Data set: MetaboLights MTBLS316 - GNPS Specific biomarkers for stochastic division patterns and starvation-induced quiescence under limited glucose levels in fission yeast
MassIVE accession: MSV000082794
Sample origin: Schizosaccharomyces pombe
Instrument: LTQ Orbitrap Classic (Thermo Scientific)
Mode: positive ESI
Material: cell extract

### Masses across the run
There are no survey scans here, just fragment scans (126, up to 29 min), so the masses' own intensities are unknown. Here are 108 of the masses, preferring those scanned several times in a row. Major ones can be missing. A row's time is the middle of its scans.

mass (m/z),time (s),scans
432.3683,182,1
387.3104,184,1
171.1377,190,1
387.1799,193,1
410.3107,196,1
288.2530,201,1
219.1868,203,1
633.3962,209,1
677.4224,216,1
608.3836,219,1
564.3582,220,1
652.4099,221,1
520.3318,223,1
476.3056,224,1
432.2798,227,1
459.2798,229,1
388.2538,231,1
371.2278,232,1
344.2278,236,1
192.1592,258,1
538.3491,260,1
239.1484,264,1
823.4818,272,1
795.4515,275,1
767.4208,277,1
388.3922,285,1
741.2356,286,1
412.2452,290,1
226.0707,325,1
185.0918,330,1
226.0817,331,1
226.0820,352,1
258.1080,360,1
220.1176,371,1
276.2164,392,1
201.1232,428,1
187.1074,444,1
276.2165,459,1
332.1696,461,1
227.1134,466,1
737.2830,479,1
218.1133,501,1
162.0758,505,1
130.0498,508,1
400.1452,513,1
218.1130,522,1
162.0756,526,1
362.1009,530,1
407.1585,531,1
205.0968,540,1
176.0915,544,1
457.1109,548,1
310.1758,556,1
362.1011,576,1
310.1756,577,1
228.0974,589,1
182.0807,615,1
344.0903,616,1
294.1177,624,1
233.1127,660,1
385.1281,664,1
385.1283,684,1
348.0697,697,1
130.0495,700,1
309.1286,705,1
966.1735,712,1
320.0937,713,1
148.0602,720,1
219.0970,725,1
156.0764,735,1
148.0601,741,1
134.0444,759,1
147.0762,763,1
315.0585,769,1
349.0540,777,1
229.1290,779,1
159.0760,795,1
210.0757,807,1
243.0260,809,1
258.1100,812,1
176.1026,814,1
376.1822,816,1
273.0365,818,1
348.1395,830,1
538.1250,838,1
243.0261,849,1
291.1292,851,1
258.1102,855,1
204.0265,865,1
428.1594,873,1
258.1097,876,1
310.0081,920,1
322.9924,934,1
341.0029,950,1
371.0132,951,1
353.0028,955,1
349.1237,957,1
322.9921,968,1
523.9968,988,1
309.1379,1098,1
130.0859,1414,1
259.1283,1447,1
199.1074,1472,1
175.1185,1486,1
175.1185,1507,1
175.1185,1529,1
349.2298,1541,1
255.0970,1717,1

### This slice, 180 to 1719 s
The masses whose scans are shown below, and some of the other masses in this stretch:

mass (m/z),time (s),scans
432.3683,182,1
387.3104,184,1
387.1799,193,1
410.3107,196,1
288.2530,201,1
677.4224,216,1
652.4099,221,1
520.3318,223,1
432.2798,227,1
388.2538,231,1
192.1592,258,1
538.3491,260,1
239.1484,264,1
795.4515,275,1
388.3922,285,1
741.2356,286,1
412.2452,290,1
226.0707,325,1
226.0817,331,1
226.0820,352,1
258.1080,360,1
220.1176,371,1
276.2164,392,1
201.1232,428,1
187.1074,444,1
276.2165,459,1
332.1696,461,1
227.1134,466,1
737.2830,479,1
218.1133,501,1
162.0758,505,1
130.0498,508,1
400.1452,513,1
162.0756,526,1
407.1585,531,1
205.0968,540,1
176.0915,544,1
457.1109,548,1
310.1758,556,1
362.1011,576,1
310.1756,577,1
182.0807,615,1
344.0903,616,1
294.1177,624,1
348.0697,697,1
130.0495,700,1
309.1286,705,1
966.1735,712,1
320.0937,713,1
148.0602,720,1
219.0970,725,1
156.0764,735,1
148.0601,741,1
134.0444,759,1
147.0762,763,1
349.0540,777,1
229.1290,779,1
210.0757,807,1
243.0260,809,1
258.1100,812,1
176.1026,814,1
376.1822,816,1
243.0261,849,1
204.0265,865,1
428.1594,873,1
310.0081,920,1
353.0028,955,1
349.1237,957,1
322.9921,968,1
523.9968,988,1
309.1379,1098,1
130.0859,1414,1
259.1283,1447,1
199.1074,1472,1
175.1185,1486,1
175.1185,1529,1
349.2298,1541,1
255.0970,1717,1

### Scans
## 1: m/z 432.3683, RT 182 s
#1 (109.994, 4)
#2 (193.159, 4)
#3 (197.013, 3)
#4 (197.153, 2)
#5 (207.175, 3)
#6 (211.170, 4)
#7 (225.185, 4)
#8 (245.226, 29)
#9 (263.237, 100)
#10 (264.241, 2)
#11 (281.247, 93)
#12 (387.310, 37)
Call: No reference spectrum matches. Candidate ion formulas, none certain: C24H50NO5+ 0.14. Precursor loses C2H7N to 387.310.

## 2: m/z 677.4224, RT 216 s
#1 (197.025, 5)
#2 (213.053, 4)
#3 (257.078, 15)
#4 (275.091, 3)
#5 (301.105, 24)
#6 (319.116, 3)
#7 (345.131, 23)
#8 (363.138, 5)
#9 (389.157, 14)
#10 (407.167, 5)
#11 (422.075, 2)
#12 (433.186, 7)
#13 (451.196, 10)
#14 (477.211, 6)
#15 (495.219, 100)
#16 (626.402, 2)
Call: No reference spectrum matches. Candidate ion formulas, none certain: C38H61O10+ 0.18.

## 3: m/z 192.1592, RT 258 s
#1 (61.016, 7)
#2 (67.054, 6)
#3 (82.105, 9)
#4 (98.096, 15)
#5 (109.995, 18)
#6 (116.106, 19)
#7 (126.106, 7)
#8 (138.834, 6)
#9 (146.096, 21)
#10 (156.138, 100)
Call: Tentatively Triisopropanolamine, CC(O)CN(CC(C)O)CC(C)O (C9H21NO3, [M+H]+).
Peaks:
156.138: C9H18NO+
116.106: C6H14NO+
98.096: C6H12N+
67.054: C5H7+
Candidates for C9H21NO3 [M+H]+, with the chance of each:
Triisopropanolamine, CC(O)CN(CC(C)O)CC(C)O (62%)
other (38%)

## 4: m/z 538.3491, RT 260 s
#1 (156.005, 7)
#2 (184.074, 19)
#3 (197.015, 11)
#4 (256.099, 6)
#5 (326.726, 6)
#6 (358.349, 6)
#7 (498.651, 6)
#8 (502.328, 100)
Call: A weak lead: LPC 18:1;O, C26H52NO8P, [M+H]+.
Peaks:
502.328: C26H49NO6P+
184.074: C5H15NO4P+
156.005: C2H7NO5P+

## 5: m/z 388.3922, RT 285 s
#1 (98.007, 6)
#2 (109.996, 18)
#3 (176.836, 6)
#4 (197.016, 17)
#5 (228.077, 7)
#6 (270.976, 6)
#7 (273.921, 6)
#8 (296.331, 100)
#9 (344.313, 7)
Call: [M]+ of C27H50N; a weak lead is N-Benzyldimethylstearyl ammonium, CCCCCCCCCCCCCCCCCC[N+](C)(C)Cc1ccccc1 or something close to it. Likely class: Benzene and substituted derivatives.
Peaks:
296.331: C20H42N+

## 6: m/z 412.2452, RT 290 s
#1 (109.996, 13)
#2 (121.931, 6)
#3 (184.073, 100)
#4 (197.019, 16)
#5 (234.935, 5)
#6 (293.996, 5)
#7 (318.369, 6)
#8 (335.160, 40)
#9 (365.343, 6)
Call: A weak lead: LPC 10:0, C18H38NO7P, [M+H]+. This scan alone may not settle the call.
Peaks:
335.160: C15H28O6P+
184.073: C5H15NO4P+

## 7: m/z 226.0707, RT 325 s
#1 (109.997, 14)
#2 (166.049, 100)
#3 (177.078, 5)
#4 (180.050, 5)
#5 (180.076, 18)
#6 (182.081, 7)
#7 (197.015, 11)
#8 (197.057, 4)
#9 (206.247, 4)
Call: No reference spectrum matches. Candidate ion formulas, none certain: C10H12NO5+ 0.64. If right, neutral C10H11NO5, [M+H]+. Under C10H12NO5+: fragments: 182.081 C9H12NO3+, 166.049 C8H8NO3+. Precursor loses C2H4O2 to 166.049.

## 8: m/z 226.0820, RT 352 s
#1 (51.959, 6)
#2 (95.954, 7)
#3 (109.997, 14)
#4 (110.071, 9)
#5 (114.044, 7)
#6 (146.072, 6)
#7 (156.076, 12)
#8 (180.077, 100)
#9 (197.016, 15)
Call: Ion C9H12N3O4+, likely [M+H]+ of C9H11N3O4; structure open. Likely class: Carboxylic acids and derivatives.
Peaks:
180.077: C8H10N3O2+
156.076: C6H10N3O2+
110.071: C5H8N3+
109.997: C3N3O2+

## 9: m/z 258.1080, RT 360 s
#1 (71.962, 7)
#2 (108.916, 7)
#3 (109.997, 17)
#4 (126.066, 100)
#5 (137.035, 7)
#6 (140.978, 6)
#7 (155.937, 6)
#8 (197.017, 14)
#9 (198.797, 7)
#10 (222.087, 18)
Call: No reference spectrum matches. Candidate ion formulas, none certain: C10H16N3O5+ 0.38. Precursor loses 2 H2O to 222.087, C5H8O4 to 126.066.

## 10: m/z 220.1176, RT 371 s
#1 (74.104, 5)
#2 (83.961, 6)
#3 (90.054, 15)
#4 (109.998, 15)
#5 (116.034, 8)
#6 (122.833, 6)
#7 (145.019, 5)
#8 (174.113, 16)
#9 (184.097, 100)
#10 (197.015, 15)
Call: Tentatively pantothenic acid, CC(C)(CO)C(O)C(=O)NCCC(=O)O (C9H17NO5, [M+H]+).
Peaks:
184.097: C9H14NO3+
174.113: C8H16NO3+
116.034: C4H6NO3+
90.054: C3H8NO2+
Candidates for C9H17NO5 [M+H]+, with the chance of each:
pantothenic acid, CC(C)(CO)C(O)C(=O)NCCC(=O)O (61%)
2-[(2,4-dihydroxy-3,3-dimethylbutanoyl)amino]propanoic acid, CC(NC(=O)C(O)C(C)(C)CO)C(=O)O (4%)
other (35%)

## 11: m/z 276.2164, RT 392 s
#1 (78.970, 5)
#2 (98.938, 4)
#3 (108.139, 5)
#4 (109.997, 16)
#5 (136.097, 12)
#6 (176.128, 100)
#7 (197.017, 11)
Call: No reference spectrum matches. Candidate ion formulas, none certain: C14H30NO4+ 0.50. Under C14H30NO4+: assigned ions: 176.128 C8H18NO3+, 136.097 C5H14NO3+.

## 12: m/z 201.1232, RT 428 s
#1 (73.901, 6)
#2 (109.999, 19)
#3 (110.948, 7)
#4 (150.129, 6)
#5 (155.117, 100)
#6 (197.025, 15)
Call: Tentative composition C9H17N2O3+. Likely class: Carboxylic acids and derivatives.
Peaks:
155.117: C8H15N2O+

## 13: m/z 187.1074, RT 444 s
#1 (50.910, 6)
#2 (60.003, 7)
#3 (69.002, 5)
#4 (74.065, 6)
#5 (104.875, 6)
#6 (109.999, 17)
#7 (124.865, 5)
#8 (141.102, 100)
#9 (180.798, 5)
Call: Ion C8H15N2O3+, likely [M+H]+ of C8H14N2O3; structure open. This scan alone may not settle the call.
Peaks:
141.102: C7H13N2O+

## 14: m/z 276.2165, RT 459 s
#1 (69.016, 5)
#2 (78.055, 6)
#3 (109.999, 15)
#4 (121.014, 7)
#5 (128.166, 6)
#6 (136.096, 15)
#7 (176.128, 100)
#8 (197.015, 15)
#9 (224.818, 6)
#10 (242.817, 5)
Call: Tentative composition C14H30NO4+.
Peaks:
176.128: C8H18NO3+
136.096: C5H14NO3+
78.055: C2H8NO2+
Candidates for C14H29NO4 [M+H]+, with the chance of each:
CC1(C)CC(O)CC(C)(C)N1CC(O)COCCO (in silico) (14%)
other (86%)

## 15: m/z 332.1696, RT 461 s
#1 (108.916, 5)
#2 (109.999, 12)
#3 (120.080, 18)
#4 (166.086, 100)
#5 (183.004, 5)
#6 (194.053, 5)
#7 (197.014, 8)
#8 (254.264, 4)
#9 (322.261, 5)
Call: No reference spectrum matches. Candidate ion formulas, none certain: C15H26NO7+ 0.37. By mass alone: 120.080 C8H10N+.

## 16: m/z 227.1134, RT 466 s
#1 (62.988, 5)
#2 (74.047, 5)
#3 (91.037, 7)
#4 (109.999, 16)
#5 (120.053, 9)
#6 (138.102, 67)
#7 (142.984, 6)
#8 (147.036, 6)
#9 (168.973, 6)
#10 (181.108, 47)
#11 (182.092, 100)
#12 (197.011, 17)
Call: Ion C9H15N4O3+, likely [M+H]+ of C9H14N4O3; structure open. Likely class: Carboxylic acids and derivatives.
Peaks:
182.092: C8H12N3O2+
181.108: C8H13N4O+
138.102: C7H12N3+
109.999: C3N3O2+

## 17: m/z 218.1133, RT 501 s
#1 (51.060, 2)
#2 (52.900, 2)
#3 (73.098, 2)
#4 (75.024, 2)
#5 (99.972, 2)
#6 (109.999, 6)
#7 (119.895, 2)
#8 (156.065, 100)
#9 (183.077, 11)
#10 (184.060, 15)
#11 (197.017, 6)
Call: Ion C8H16N3O4+, likely [M+H]+ of C8H15N3O4; structure open. This spectrum alone may not be enough to confirm it.
Peaks:
156.065: C7H10NO3+

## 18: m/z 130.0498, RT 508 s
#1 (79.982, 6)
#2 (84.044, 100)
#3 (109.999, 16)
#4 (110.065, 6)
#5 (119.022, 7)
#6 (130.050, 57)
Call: Ion C5H8NO3+, likely [M+H]+ of C5H7NO3; structure open.
Peaks:
130.050: C5H8NO3+ (precursor)
84.044: C4H6NO+
Candidates for C5H7NO3 [M+H]+, with the chance of each:
Pyroglutamic acid, O=C1CCC(C(=O)O)N1 (15%)
other (85%)

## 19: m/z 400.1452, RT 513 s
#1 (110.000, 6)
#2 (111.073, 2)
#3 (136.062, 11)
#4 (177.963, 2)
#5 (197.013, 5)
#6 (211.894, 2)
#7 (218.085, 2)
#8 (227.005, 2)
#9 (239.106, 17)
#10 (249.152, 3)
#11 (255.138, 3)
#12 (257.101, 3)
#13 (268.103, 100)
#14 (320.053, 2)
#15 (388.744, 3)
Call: Tentative composition C15H22N5O8+.
Peaks:
268.103: C10H14N5O4+
239.106: C14H13N3O+•
136.062: C5H6N5+
Candidates for C15H21N5O8 [M+H]+, with the chance of each:
OCC1OC(Nc2ncnc3c2ncn3C2OC(CO)C(O)C2O)C(O)C1O (19%)
Nc1ncnc2c1ncn2C1OC(COC2OC(CO)C(O)C2O)C(O)C1O (11%)
N=c1c2ncn(C3OC(CO)C(O)C3O)c2ncn1C1OC(CO)C(O)C1O (6%)
Nc1ncnc2c1ncn2C1OC(COC2OCC(O)C(O)C2O)C(O)C1O (5%)
other (59%)

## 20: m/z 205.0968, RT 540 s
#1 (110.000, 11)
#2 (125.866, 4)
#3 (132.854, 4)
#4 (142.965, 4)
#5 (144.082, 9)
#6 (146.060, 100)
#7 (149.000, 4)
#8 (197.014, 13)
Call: Ion C11H13N2O2+, likely [M+H]+ of C11H12N2O2; structure open.
Peaks:
146.060: C9H8NO+

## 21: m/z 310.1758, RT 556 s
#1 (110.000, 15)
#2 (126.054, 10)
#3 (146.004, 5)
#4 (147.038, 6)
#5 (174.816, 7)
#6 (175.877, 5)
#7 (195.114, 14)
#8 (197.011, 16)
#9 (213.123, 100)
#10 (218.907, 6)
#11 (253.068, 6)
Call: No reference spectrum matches. Candidate ion formulas, none certain: C13H29NO5P+ 0.19.

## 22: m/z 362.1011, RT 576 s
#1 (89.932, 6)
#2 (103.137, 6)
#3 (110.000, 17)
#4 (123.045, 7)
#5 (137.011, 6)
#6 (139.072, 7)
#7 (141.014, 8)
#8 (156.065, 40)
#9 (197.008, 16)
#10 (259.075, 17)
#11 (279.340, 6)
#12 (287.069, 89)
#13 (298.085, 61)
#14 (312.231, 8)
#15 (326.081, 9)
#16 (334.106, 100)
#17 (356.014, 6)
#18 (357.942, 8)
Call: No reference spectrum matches. Candidate ion formulas, none certain: C13H20N3O7S+ 0.09. Precursor loses CO to 334.106, CH2O2 + H2O to 298.085, C2H5NO2 to 287.069. By mass alone: 156.065 C7H10NO3+, 123.045 C7H7O2+.

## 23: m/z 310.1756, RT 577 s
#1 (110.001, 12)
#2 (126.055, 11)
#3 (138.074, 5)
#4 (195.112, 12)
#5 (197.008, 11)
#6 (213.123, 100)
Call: [M+H]+ of C15H23N3O4; a weak lead is Pro-Pro-Pro, O=C(O)C1CCCN1C(=O)C1CCCN1C(=O)C1CCCN1 or something close to it.
Peaks:
213.123: C10H17N2O3+
195.112: C10H15N2O2+
126.055: C6H8NO2+

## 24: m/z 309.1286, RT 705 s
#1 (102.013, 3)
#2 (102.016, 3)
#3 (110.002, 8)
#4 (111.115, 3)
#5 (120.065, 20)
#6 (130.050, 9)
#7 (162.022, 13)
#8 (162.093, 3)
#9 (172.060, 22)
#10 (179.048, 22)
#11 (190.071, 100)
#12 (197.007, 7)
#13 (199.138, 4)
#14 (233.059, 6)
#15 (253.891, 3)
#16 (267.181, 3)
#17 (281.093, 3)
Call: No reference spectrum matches. No formula scored well. By mass alone: 130.050 C5H8NO3+, 120.065 C4H10NO3+.

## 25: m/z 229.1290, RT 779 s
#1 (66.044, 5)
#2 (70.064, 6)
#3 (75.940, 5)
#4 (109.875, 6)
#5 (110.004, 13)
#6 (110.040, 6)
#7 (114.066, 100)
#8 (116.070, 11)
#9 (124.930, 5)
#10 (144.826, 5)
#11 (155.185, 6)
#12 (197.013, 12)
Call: Ion C9H17N4O3+, likely [M+H]+ of C9H16N4O3; structure open. This scan alone may not settle the call.
Peaks:
114.066: C4H8N3O+
70.064: C4H8N+
Candidates for C9H16N4O3 [M+H]+, with the chance of each:
CC1NC(=NCCCC(N)C(=O)O)N=C1O (42%)
other (58%)

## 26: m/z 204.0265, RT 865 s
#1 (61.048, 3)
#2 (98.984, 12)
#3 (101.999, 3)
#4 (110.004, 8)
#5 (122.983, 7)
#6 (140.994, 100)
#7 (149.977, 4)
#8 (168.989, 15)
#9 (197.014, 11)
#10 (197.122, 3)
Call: Tentatively 3-phosphoglyceric acid, O=C(O)C(O)COP(=O)(O)O (C3H7O7P, [M+NH4]+).
Peaks:
168.989: C3H6O6P+
140.994: C2H6O5P+
122.983: C2H4O4P+
98.984: H4O4P+
Candidates for C3H7O7P [M+NH4]+, with the chance of each:
3-phosphoglyceric acid, O=C(O)C(O)COP(=O)(O)O (67%)
2-phosphoglyceric acid, O=C(O)C(CO)OP(=O)(O)O (11%)
2-hydroxy-2-phosphonooxypropanoic acid, CC(O)(OP(=O)(O)O)C(=O)O (4%)
other (18%)

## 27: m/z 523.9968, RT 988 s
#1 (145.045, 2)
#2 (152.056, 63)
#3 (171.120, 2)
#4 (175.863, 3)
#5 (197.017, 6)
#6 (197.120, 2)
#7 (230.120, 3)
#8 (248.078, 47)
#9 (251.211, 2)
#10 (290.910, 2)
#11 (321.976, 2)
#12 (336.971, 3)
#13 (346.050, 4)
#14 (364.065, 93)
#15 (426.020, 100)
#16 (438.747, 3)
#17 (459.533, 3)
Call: Ion C10H17N5O14P3+, likely [M+H]+ of C10H16N5O14P3; structure open.
Peaks:
426.020: C10H14N5O10P2+
152.056: C5H6N5O+

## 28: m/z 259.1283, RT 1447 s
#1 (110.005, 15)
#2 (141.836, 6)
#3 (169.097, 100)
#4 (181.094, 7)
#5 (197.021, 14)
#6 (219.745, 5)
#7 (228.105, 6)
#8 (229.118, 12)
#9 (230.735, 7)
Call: Tentative composition C11H19N2O5+. This scan alone may not settle the call.
Peaks:
229.118: C10H17N2O4+
169.097: C8H13N2O2+

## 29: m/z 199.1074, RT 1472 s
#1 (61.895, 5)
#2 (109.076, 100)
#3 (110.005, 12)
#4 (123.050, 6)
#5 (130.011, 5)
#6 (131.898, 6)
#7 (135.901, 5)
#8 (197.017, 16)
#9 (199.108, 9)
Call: Ion C9H15N2O3+, likely [M+H]+ of C9H14N2O3; structure open.
Peaks:
199.108: C9H15N2O3+ (precursor)
109.076: C6H9N2+

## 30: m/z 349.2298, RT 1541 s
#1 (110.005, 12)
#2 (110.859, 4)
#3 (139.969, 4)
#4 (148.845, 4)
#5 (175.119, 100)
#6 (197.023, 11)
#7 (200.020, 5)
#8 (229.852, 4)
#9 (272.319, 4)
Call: [2M+H]+ of C6H14N4O2; a weak lead is Arginine, NC(N)=NCCCC(N)C(=O)O or something close to it. This ion alone may not settle the call.
Peaks:
175.119: C6H15N4O2+

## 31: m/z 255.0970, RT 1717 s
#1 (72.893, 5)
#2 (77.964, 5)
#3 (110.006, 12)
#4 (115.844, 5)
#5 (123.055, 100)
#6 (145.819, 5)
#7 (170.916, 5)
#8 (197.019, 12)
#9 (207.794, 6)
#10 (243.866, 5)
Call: Composition C11H15N2O5+; not identified further. This scan alone may not settle the call.
Peaks:
197.019: C7H5N2O5+
123.055: C6H7N2O+

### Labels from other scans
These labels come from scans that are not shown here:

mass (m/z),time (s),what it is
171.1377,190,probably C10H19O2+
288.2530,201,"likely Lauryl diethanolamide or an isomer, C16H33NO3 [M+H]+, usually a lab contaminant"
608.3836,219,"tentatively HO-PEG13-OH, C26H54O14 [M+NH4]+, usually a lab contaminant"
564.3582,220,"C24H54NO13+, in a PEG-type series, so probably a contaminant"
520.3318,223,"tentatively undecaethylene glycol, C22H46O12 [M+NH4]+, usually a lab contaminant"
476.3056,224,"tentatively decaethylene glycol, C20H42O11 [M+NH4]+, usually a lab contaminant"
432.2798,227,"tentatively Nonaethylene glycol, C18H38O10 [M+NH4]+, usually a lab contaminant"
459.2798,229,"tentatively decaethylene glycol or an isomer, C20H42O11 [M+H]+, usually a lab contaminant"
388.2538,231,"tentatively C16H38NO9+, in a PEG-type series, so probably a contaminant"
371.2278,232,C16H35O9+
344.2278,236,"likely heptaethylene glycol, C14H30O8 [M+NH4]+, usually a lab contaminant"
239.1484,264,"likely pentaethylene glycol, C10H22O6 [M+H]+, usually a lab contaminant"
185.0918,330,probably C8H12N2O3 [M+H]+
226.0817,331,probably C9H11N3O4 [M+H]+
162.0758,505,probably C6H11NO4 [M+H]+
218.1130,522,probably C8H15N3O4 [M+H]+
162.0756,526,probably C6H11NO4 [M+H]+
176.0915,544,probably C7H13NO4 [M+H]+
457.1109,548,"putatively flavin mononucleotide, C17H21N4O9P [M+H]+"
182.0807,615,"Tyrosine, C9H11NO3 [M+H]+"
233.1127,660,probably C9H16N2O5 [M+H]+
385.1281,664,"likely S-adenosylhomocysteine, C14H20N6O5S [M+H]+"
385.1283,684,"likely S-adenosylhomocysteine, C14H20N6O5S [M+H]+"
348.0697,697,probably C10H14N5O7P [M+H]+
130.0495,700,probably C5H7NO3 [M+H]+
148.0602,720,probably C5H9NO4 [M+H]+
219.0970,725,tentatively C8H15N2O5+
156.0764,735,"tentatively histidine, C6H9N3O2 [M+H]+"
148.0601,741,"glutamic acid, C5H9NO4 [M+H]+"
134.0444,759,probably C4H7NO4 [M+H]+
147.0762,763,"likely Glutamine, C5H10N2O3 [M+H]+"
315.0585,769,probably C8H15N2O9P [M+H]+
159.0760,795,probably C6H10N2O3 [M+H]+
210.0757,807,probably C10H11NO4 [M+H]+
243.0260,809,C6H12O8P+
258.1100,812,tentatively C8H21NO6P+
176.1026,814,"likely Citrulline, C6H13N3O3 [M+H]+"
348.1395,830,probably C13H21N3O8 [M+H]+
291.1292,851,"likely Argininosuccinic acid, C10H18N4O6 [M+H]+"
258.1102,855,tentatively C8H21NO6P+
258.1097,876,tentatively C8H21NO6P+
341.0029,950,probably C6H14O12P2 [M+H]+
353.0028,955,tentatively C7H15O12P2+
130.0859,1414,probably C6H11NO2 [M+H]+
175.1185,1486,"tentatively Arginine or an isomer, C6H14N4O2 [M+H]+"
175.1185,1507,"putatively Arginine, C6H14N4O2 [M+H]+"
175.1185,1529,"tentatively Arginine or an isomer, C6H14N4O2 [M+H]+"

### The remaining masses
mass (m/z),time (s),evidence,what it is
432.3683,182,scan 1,not assigned
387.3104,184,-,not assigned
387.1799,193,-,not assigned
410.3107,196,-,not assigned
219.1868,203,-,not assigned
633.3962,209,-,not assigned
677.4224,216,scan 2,not assigned
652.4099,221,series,"likely a PEG-type polymer or detergent, one of a series with steps of C2H4O"
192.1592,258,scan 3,"tentatively Triisopropanolamine, C9H21NO3 [M+H]+, usually a lab contaminant"
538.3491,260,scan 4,"tentatively LPC 18:1;O, C26H52NO8P [M+H]+"
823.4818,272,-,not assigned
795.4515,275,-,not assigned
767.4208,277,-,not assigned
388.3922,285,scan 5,"tentatively N-Benzyldimethylstearyl ammonium or an isomer, C27H50N [M]+, usually a lab contaminant"
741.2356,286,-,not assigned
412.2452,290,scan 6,"tentatively LPC 10:0, C18H38NO7P [M+H]+"
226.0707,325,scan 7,not assigned
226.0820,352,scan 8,probably C9H11N3O4 [M+H]+
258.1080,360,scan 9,not assigned
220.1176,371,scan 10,"tentatively pantothenic acid, C9H17NO5 [M+H]+"
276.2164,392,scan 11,not assigned
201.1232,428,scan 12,tentatively C9H17N2O3+
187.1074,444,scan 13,probably C8H14N2O3 [M+H]+
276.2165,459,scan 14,tentatively C14H30NO4+
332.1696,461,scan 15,not assigned
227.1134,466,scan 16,probably C9H14N4O3 [M+H]+
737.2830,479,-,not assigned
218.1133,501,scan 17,probably C8H15N3O4 [M+H]+
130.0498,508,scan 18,probably C5H7NO3 [M+H]+
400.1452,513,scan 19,tentatively C15H22N5O8+
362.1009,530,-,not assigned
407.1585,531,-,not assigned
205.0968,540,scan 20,probably C11H12N2O2 [M+H]+
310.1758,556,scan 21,not assigned
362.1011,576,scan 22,not assigned
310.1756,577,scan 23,"tentatively Pro-Pro-Pro or an isomer, C15H23N3O4 [M+H]+"
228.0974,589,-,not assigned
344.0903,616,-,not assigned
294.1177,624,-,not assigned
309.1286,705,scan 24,not assigned
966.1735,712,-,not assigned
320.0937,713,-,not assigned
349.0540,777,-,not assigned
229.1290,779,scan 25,probably C9H16N4O3 [M+H]+
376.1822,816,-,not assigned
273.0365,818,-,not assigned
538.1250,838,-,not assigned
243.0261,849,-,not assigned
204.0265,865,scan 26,"tentatively 3-phosphoglyceric acid, C3H7O7P [M+NH4]+"
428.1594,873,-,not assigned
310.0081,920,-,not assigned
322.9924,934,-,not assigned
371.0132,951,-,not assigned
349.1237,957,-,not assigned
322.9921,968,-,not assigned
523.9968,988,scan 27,probably C10H16N5O14P3 [M+H]+
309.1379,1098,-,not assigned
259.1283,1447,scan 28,tentatively C11H19N2O5+
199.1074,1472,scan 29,probably C9H14N2O3 [M+H]+
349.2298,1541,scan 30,"tentatively Arginine or an isomer, C6H14N4O2 [2M+H]+"
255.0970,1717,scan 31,probably C11H15N2O5+